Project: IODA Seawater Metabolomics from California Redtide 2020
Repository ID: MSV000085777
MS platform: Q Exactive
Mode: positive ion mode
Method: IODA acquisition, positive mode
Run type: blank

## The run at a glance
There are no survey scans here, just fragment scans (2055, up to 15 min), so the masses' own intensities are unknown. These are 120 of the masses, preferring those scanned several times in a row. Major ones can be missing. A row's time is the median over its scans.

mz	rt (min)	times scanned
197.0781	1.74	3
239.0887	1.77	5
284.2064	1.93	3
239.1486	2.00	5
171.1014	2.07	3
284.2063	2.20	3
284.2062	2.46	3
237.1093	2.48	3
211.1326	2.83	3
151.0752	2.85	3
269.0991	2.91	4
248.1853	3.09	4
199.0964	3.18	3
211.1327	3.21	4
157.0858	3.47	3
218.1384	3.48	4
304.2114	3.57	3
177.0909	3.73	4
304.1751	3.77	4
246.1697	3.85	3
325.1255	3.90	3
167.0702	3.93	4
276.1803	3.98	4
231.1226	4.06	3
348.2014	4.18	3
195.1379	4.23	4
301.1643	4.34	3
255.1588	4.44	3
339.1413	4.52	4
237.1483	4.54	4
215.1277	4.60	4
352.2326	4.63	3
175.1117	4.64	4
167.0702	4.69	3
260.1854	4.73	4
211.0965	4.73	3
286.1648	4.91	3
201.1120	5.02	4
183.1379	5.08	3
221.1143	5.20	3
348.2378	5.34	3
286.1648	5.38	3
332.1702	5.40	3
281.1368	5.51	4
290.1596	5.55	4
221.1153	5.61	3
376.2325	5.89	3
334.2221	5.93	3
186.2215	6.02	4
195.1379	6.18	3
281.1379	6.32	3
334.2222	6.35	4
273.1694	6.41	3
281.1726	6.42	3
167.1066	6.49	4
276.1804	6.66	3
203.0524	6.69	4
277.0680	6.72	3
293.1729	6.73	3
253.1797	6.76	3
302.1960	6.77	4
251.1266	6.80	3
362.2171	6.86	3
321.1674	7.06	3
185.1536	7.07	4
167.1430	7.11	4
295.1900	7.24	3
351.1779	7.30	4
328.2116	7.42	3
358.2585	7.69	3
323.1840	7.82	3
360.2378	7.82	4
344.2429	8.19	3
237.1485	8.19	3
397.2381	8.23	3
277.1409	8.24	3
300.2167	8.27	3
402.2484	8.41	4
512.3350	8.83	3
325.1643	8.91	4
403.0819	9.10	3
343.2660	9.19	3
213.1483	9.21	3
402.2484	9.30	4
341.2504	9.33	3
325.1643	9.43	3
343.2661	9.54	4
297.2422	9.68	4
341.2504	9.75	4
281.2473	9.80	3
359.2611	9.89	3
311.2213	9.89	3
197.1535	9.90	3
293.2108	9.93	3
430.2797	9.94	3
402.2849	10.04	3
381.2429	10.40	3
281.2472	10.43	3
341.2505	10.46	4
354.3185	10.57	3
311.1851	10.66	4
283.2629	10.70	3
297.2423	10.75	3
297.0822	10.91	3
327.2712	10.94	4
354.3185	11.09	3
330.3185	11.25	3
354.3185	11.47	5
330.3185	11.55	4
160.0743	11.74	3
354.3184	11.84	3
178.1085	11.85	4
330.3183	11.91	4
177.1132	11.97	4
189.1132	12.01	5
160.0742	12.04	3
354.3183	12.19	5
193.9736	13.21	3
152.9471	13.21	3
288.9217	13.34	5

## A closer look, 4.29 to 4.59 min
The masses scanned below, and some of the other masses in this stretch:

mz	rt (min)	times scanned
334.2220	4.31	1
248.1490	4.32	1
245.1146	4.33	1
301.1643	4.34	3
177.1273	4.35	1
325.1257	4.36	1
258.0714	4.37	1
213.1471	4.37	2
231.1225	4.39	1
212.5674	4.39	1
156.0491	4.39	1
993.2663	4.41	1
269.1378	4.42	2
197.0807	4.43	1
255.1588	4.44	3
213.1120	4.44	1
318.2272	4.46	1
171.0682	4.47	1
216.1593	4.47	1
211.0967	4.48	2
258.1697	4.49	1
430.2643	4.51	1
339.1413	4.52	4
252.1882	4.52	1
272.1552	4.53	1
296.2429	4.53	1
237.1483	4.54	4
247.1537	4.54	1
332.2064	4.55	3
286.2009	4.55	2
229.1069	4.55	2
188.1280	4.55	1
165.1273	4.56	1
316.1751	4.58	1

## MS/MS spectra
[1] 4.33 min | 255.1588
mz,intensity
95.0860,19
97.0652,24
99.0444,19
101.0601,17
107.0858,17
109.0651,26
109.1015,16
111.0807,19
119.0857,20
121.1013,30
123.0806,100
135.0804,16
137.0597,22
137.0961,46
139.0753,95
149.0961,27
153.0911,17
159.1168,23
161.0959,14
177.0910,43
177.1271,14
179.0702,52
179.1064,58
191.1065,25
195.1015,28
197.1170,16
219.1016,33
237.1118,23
Precursor loses C6H10O4 to 109.1015. The ion is C14H23O4+. A better scan would help confirm this.

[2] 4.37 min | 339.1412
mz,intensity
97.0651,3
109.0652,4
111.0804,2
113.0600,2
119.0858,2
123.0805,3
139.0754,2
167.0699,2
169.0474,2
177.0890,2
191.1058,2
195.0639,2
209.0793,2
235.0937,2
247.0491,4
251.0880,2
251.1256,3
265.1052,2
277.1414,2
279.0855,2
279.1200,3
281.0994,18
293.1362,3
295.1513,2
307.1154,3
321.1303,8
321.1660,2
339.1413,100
Precursor loses CH4O to 307.1154, CO2 to 295.1513, CH2O2 to 293.1362, C2H4O2 to 279.1200. Ion C15H24NaO7+, likely [M+Na]+ of C15H24O7; structure open.

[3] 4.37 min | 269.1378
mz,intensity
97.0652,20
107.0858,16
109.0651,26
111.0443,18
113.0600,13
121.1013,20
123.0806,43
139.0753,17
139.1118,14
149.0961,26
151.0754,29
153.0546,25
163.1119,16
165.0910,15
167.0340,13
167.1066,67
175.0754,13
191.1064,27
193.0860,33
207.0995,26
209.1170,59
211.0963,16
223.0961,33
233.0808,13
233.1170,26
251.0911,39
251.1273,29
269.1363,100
Precursor loses H2O to 251.1273, 2 H2O to 233.1170, C2H6O to 223.0961, C2H4O2 to 209.1170. Low-mass fragments fit 113.0600 C6H9O2+, 111.0443 C6H7O2+, 109.0651 C7H9O+, 107.0858 C8H11+, 97.0652 C6H9O+. Formula candidates: C14H21O5+ 0.88.

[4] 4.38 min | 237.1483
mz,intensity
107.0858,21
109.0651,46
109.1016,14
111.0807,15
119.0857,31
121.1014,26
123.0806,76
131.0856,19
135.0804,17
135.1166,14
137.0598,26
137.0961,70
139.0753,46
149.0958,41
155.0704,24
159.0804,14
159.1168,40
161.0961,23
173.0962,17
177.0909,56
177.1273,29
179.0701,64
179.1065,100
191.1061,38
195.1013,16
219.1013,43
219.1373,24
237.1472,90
Precursor loses C3H6 to 195.1013, C2H6O to 191.1061, C2H4O2 to 177.1273. The ion is C14H21O3+. A better scan would help confirm this.

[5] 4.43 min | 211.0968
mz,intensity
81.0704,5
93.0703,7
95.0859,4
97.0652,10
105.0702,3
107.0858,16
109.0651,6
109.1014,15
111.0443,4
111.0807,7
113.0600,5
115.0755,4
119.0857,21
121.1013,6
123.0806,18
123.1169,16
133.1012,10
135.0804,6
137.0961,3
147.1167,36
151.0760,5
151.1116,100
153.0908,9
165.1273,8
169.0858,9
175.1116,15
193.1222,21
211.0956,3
The ion is C11H15O4+.

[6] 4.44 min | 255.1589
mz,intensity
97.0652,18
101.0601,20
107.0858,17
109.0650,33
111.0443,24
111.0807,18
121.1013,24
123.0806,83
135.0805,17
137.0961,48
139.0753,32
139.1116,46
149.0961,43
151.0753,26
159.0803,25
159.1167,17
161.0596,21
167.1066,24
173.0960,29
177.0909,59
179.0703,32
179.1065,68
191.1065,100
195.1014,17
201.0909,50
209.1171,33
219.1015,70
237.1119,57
Ion C14H23O4+, likely [M+H]+ of C14H22O4; structure open.

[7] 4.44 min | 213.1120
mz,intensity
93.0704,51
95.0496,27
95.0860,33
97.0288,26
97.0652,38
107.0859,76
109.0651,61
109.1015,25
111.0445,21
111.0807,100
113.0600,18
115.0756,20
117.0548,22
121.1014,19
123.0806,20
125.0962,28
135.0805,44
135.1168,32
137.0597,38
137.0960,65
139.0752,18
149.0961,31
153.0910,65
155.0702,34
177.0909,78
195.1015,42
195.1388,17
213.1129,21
Ion C11H17O4+, likely [M+H]+ of C11H16O4; structure open.

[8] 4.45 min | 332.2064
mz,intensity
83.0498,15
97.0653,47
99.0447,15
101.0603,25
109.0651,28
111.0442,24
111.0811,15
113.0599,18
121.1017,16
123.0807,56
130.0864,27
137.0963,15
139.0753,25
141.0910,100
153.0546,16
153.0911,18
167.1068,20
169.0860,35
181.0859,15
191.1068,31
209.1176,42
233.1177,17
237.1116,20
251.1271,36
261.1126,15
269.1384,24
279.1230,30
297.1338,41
Best ion formula, uncertain: C16H30NO6+.

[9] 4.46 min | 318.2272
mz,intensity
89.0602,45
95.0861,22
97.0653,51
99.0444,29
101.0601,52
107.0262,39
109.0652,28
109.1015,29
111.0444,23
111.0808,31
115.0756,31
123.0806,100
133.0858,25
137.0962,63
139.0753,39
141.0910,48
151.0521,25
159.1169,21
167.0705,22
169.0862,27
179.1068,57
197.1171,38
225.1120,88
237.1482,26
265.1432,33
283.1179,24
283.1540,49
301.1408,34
Best ion formula, uncertain: C16H32NO5+. The call may need more than this one scan.

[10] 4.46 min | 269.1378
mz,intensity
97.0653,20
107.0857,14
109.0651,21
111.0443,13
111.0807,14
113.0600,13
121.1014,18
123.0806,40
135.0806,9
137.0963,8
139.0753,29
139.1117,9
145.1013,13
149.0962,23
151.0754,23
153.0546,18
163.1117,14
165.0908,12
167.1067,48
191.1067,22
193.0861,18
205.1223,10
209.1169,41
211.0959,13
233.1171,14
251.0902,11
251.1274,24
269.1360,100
Precursor loses H2O to 251.1274, 2 H2O to 233.1171, C2H4O2 to 209.1169, C6H10O5 to 107.0857. Low-mass fragments fit 145.1013 C11H13+, 111.0807 C7H11O+, 109.0651 C7H9O+, 107.0857 C8H11+, 97.0653 C6H9O+.

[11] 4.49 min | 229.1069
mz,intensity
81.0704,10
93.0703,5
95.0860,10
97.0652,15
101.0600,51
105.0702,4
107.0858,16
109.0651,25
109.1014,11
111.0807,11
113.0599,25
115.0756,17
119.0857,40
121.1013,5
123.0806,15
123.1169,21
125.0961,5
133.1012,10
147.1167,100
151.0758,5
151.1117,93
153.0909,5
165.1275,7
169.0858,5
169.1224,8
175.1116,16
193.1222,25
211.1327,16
Precursor loses C5H8O4 to 97.0652. Ion C11H17O5+, likely [M+H]+ of C11H16O5; structure open.

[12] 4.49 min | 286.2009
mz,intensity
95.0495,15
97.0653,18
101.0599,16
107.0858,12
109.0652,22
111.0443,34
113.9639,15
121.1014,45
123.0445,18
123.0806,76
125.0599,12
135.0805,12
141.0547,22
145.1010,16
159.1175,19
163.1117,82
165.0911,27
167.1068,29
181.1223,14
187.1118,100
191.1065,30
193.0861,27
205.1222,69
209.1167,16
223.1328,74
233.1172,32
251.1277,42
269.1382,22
Ion C15H28NO4+, likely [M+NH4]+ of C15H24O4; structure open.

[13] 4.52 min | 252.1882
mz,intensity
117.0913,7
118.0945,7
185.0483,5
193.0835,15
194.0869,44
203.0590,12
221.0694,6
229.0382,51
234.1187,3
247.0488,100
Best ion formula, uncertain: C12H27O5+. What was isolated is the M+1 isotope of that ion.

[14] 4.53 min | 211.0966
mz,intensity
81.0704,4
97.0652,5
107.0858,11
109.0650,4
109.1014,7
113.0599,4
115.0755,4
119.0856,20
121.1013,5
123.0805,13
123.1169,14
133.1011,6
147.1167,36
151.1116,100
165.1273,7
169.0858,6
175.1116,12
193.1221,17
Comes out with scan 11, and the two masses fit one molecule, C11H16O5, as [M+H]+ there and [M+H-H2O]+ here. The ion is then C11H15O4+.

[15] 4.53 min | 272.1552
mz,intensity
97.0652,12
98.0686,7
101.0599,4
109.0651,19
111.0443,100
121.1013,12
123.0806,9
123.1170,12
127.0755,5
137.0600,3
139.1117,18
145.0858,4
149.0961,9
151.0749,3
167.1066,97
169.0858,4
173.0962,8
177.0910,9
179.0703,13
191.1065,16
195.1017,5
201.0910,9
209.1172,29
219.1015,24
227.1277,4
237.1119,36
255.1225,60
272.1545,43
No annotation.

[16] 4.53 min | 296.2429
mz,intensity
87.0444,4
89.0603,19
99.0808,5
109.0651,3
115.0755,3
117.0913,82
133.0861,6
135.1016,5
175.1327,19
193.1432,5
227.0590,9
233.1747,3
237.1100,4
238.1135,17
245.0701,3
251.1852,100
Precursor loses C2H7N to 251.1852. [M+NH4]+ of C14H30O5; best candidate, uncertain: CCOCC(C)OCC(C)OCC(C)OCC(C)O.
Chance of each structure for C14H30O5 [M+NH4]+: CCOCC(C)OCC(C)OCC(C)OCC(C)O (0.60); 2-[2-[2-(2-ethoxypropoxy)propoxy]propoxy]propan-1-ol, CCOC(C)COC(C)COC(C)COC(C)CO (0.06); other (0.34)

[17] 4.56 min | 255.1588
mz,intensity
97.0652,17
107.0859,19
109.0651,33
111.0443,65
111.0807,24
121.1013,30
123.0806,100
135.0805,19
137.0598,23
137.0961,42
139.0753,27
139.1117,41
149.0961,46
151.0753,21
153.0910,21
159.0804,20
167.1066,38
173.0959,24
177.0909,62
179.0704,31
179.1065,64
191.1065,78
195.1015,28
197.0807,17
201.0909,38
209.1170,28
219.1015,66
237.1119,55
Precursor loses C2H6O to 209.1170. Ion C14H23O4+, likely [M+H]+ of C14H22O4; structure open.

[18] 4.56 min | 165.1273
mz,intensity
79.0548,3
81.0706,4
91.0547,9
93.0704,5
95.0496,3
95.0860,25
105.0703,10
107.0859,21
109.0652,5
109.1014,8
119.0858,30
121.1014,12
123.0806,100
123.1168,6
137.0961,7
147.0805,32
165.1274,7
The ion is C11H17O+.

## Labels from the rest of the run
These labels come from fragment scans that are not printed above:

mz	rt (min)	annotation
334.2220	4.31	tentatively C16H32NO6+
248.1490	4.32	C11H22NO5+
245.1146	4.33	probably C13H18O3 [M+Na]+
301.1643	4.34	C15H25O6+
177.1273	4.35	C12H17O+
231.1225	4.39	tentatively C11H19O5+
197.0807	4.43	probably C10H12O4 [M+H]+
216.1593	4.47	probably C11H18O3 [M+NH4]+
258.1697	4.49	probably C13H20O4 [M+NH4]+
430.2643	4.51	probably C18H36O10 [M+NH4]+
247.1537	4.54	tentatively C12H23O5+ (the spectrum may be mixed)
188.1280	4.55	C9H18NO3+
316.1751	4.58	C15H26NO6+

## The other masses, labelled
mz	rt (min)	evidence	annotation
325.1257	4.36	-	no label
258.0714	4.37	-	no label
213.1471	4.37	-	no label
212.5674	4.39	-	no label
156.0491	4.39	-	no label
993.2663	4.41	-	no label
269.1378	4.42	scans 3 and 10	no label
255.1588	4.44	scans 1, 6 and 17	probably C14H22O4 [M+H]+
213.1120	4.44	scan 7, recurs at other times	probably C11H16O4 [M+H]+ (perhaps background, or a peak's tail)
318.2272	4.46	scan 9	tentatively C16H32NO5+
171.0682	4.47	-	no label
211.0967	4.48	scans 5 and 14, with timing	probably [M+H-H2O]+ of the molecule that gives 229.1069 (C11H16O5)
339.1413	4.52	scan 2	probably C15H24O7 [M+Na]+
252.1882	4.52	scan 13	perhaps an isotope peak of C12H27O5+
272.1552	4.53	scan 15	no label
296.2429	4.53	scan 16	tentatively CCOCC(C)OCC(C)OCC(C)OCC(C)O, C14H30O5 [M+NH4]+, usually a lab contaminant
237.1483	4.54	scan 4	probably C14H21O3+
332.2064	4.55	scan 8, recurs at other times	tentatively C16H30NO6+ (perhaps background, or a peak's tail)
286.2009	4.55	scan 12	probably C15H24O4 [M+NH4]+
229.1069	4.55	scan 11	probably C11H16O5 [M+H]+
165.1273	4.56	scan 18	C11H17O+

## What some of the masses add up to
- At 4.55 min, 2 masses probably come from one molecule, C11H16O5: 229.1069 [M+H]+ and 211.0967 [M+H-H2O]+.